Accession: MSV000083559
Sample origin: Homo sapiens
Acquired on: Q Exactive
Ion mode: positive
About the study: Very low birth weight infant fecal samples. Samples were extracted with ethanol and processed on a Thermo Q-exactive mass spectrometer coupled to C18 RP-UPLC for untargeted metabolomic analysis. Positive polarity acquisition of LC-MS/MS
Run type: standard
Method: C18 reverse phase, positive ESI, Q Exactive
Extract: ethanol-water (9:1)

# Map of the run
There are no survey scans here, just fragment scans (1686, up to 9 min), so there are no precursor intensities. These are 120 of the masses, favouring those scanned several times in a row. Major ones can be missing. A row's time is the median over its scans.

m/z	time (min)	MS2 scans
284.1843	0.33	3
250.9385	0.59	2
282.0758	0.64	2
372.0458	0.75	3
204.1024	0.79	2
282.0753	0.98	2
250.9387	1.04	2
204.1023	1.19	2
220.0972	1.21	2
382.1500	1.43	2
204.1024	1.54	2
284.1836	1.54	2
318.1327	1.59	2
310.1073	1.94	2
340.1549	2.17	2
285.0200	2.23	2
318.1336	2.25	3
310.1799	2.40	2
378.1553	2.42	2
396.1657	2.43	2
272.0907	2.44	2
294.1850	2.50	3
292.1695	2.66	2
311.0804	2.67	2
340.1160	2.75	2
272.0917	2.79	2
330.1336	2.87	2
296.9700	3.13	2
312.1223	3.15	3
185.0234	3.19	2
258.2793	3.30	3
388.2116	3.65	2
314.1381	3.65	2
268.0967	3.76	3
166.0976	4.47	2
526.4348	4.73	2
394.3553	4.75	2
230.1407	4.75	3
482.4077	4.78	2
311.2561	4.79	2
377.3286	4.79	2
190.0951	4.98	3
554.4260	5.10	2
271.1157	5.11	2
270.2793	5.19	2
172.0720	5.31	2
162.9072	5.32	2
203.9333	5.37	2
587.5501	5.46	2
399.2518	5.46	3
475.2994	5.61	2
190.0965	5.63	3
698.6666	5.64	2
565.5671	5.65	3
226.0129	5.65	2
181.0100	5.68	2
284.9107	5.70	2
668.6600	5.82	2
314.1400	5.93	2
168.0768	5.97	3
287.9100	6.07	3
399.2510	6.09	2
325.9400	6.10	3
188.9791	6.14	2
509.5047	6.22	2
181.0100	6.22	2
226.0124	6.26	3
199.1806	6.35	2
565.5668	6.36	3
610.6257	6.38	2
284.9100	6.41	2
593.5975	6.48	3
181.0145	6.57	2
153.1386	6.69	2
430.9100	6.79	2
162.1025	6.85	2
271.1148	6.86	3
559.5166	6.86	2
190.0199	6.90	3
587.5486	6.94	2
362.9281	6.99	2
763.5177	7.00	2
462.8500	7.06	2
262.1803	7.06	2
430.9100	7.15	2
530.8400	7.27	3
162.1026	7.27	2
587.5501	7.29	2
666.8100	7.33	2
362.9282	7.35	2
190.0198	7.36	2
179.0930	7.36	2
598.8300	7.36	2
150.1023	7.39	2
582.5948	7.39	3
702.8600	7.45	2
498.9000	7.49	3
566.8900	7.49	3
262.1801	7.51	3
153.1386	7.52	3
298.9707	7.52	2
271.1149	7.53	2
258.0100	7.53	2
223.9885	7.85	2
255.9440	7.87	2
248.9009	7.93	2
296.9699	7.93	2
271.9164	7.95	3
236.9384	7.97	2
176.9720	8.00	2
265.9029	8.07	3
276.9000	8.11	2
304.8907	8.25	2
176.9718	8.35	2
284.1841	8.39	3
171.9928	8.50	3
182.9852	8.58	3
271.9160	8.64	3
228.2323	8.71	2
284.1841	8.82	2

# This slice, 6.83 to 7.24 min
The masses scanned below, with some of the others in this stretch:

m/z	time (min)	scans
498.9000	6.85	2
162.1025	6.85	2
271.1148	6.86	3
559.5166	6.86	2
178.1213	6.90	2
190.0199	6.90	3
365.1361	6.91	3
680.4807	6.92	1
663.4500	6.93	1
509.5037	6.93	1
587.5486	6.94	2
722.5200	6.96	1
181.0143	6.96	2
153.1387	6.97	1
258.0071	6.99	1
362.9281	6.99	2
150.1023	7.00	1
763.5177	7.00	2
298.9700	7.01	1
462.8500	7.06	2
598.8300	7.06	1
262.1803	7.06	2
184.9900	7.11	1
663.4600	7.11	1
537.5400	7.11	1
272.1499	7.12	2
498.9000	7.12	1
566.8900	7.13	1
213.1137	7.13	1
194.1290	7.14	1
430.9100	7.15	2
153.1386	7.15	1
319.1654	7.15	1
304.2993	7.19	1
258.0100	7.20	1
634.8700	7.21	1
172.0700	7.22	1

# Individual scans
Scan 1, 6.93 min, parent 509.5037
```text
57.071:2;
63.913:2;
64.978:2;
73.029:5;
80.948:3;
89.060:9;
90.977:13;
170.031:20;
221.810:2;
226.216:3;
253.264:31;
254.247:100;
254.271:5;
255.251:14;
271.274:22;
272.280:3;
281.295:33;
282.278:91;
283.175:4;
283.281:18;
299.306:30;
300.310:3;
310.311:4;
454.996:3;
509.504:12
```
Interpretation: Likely N-[2-(tetradecanoylamino)ethyl]hexadecanamide, CCCCCCCCCCCCCCCC(=O)NCCNC(=O)CCCCCCCCCCCCC or a close isomer (C32H64N2O2, [M+H]+).
Annotated peaks: 73.029: C3H5O2+ | 253.264: C16H33N2+ | 254.247: C16H32NO+ | 271.274: C16H35N2O+ | 281.295: C18H37N2+ | 282.278: C18H36NO+ | 299.306: C18H39N2O+ | 310.311: C20H40NO+ (loss of C12H25NO) | 509.504: precursor

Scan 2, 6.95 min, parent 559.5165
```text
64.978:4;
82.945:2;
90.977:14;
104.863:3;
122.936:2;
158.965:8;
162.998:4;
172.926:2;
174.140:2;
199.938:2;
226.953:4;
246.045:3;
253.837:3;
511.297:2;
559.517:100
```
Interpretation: Reads as inorganic or metal-containing ion.

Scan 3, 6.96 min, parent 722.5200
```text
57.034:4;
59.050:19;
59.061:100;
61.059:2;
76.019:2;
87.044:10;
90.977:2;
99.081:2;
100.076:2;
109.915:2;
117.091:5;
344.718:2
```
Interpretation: Fragments with one fitting formula: 87.044 C4H7O2+, 59.061 C2H7N2+, 59.050 C3H7O+. No formula scored well. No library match.

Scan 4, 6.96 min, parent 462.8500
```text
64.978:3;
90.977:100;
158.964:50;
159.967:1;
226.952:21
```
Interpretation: Likely salt cluster ion: C4H8O10Cl2Na6K+.

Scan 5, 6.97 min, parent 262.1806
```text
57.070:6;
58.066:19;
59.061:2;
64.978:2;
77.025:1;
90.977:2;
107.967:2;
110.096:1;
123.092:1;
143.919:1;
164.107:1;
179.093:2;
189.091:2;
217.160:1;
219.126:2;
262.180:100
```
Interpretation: Best ion formula, uncertain: C16H24NO2+.
Structure candidates for C16H23NO2 [M+H]+, most likely first: (2,2,6,6-tetramethylpiperidin-4-yl) benzoate, CC1(C)CC(OC(=O)c2ccccc2)CC(C)(C)N1: 15% | not listed: 85%
Annotated peaks: 57.070: C4H9+ | 58.066: C3H8N+ | 110.096: C7H12N+ (loss of C9H12O2) | 164.107: C10H14NO+ (loss of C6H10O) | 189.091: C12H13O2+ (loss of C4H11N) | 217.160: C15H21O+ (loss of CH3NO) | 262.180: precursor

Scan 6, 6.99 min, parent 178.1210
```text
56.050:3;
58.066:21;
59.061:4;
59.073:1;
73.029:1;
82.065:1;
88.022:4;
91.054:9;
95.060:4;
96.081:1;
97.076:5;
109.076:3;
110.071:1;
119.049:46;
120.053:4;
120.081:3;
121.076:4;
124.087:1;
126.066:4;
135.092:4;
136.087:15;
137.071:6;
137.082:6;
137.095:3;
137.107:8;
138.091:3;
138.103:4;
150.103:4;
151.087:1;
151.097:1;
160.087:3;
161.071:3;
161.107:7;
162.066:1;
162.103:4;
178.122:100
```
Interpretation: Fragments with one fitting formula: 137.107 C8H13N2+, 135.092 C8H11N2+, 121.076 C7H9N2+, 120.081 C8H10N+, 109.076 C6H9N2+, 91.054 C7H7+, 59.061 C2H7N2+, 58.066 C3H8N+, 56.050 C3H6N+. No formula scored well. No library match.

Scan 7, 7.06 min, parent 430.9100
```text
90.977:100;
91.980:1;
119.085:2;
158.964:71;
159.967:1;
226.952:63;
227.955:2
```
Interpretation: Reads as salt cluster ion.

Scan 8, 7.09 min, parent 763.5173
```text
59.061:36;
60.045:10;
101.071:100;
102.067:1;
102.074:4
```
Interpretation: Fragments with one fitting formula: 101.071 C4H9N2O+, 60.045 C2H6NO+, 59.061 C2H7N2+. No formula scored well. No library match.

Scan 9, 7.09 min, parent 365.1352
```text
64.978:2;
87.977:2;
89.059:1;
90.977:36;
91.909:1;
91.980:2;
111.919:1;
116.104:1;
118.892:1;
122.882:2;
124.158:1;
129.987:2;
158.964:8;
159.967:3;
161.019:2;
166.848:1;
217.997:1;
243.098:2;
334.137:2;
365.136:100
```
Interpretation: Composition C20H22NaO5+; not identified further. Another ion of the same compound would help confirm this.

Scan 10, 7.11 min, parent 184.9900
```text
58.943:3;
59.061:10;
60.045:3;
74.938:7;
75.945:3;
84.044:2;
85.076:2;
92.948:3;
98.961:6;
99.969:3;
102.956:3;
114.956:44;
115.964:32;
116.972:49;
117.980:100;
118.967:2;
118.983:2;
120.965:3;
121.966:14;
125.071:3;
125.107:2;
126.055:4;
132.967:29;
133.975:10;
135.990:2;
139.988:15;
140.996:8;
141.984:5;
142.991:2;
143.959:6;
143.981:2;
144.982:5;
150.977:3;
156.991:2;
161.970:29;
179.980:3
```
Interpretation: Reads as inorganic or metal-containing ion.

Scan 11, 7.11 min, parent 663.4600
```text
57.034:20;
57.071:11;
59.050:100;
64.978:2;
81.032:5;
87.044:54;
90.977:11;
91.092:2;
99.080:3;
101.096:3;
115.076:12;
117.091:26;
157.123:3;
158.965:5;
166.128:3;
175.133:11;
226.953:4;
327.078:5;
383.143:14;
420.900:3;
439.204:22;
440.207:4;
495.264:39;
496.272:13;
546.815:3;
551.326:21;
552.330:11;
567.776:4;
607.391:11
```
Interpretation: Fragments with one fitting formula: 115.076 C6H11O2+, 87.044 C4H7O2+, 59.050 C3H7O+, 57.071 C4H9+, 57.034 C3H5O+. No formula scored well. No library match.

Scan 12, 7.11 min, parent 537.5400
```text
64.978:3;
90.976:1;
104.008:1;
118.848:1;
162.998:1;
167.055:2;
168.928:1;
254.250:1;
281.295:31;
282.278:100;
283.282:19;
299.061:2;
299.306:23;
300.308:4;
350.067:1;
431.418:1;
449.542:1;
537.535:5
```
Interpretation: Likely N-[2-(hexadecanoylamino)ethyl]hexadecanamide, CCCCCCCCCCCCCCCC(=O)NCCNC(=O)CCCCCCCCCCCCCCC or a close isomer (C34H68N2O2, [M+H]+).
Annotated peaks: 281.295: C18H37N2+ | 282.278: C18H36NO+ | 299.306: C18H39N2O+ | 537.535: precursor

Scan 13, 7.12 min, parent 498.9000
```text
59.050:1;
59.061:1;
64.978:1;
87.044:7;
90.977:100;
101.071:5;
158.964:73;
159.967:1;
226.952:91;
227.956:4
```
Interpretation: Reads as salt cluster ion.

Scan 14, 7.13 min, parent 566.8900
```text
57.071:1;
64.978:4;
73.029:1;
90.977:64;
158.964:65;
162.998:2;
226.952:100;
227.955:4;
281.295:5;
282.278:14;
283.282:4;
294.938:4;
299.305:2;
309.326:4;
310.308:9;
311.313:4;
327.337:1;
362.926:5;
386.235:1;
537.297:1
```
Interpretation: Reads as salt cluster ion.

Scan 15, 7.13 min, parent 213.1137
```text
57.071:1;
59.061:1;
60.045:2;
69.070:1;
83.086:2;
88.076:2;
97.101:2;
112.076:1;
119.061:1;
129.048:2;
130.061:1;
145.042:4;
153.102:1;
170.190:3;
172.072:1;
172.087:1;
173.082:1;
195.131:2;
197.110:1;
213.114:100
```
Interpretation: Best ion formula, uncertain: C12H13N4+. Another ion of the same compound would help confirm this.

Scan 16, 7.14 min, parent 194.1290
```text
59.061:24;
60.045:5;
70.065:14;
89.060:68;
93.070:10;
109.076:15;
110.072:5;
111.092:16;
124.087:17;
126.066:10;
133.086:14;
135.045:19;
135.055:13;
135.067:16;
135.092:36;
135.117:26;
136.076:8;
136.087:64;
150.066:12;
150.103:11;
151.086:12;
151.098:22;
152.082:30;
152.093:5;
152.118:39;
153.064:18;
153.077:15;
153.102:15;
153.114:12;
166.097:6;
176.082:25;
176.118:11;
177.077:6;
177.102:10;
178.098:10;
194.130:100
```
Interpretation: C10H16N3O+; most likely C10H15N3O as [M+H]+. No structure assigned. A better scan would help confirm this.
Annotated peaks: 59.061: C2H7N2+ (loss of C8H9NO) | 60.045: C2H6NO+ (loss of C8H10N2) | 70.065: C4H8N+ (loss of C6H8N2O) | 93.070: C7H9+ (loss of C3H7N3O) | 109.076: C6H9N2+ (loss of C4H7NO) | 110.072: C5H8N3+ (loss of C5H8O) | 111.092: C6H11N2+ (loss of C4H5NO) | 124.087: C6H10N3+ (loss of C4H6O) | 126.066: C5H8N3O+ (loss of C5H8) | 135.055: C7H7N2O+ (loss of C3H9N) | 135.092: C8H11N2+ (loss of C2H5NO) | 136.076: C8H10NO+ (loss of C2H6N2) | 136.087: C7H10N3+ (loss of C3H6O) | 150.066: C7H8N3O+ (loss of C3H8) | 150.103: C8H12N3+ (loss of C2H4O) | 151.086: C8H11N2O+ (loss of C2H5N) | 152.082: C7H10N3O+ (loss of C3H6) | 152.118: C8H14N3+ (loss of C2H2O) | 153.102: C8H13N2O+ (loss of C2H3N) | 166.097: C8H12N3O+ (loss of C2H4) | 176.118: C10H14N3+ (loss of H2O) | 177.102: C10H13N2O+ (loss of NH3) | 178.098: C9H12N3O+ (loss of CH4) | 194.130: precursor

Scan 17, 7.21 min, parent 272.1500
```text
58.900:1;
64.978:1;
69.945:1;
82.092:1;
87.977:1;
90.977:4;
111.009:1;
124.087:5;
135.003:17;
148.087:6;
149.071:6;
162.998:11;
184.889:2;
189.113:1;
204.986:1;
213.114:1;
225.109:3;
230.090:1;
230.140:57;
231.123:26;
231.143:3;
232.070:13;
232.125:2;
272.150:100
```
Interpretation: Precursor loses C2H2O to 230.140. Fragments with one fitting formula: 148.087 C8H10N3+, 124.087 C6H10N3+. Ranked ion formulas (unconfirmed): C13H22NO5+, score 0.25. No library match.

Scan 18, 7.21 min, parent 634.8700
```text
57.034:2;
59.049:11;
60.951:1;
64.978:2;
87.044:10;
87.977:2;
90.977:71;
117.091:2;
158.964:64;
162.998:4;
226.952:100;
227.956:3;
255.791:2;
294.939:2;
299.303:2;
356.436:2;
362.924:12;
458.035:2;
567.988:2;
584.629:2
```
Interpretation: Reads as inorganic or metal-containing ion.

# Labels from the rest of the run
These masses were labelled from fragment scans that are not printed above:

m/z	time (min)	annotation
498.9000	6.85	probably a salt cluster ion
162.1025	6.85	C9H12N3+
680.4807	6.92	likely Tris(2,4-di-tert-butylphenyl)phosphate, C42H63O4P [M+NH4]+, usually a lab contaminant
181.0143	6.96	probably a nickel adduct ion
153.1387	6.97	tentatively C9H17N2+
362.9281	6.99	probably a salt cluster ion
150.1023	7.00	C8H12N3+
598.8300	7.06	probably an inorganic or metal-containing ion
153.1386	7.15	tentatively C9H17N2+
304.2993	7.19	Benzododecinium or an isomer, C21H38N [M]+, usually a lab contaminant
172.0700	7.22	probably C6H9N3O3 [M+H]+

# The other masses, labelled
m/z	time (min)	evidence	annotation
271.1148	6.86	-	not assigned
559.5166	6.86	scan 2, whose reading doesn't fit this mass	not assigned
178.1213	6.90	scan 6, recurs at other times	not assigned (perhaps background, or a peak's tail)
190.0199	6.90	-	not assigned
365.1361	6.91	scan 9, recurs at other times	probably C20H22NaO5+ (perhaps background, or a peak's tail)
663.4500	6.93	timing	probably [M+H]+ of the molecule that gives 680.4807 (likely Tris(2,4-di-tert-butylphenyl)phosphate), usually a lab contaminant
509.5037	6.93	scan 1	likely N-[2-(tetradecanoylamino)ethyl]hexadecanamide or an isomer, C32H64N2O2 [M+H]+, usually a lab contaminant
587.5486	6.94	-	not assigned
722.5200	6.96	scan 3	not assigned
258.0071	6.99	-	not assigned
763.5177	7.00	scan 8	not assigned
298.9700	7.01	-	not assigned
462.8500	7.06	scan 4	probably a salt cluster ion
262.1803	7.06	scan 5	tentatively C16H24NO2+
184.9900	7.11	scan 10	probably an inorganic or metal-containing ion
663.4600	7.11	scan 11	not assigned
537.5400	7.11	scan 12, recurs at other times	likely N-[2-(hexadecanoylamino)ethyl]hexadecanamide or an isomer, C34H68N2O2 [M+H]+, usually a lab contaminant (perhaps background, or a peak's tail)
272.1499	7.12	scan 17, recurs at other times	not assigned (perhaps background, or a peak's tail)
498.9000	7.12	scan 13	probably a salt cluster ion
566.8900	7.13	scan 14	probably a salt cluster ion
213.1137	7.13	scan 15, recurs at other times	tentatively C12H13N4+ (perhaps background, or a peak's tail)
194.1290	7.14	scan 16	probably C10H15N3O [M+H]+
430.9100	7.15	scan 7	probably a salt cluster ion
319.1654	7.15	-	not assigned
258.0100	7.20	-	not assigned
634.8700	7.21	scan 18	probably an inorganic or metal-containing ion

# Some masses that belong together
- At 6.92 min, 2 masses probably come from one molecule, likely Tris(2,4-di-tert-butylphenyl)phosphate (C42H63O4P), usually a lab contaminant: 680.4807 [M+NH4]+ and 663.4500 [M+H]+.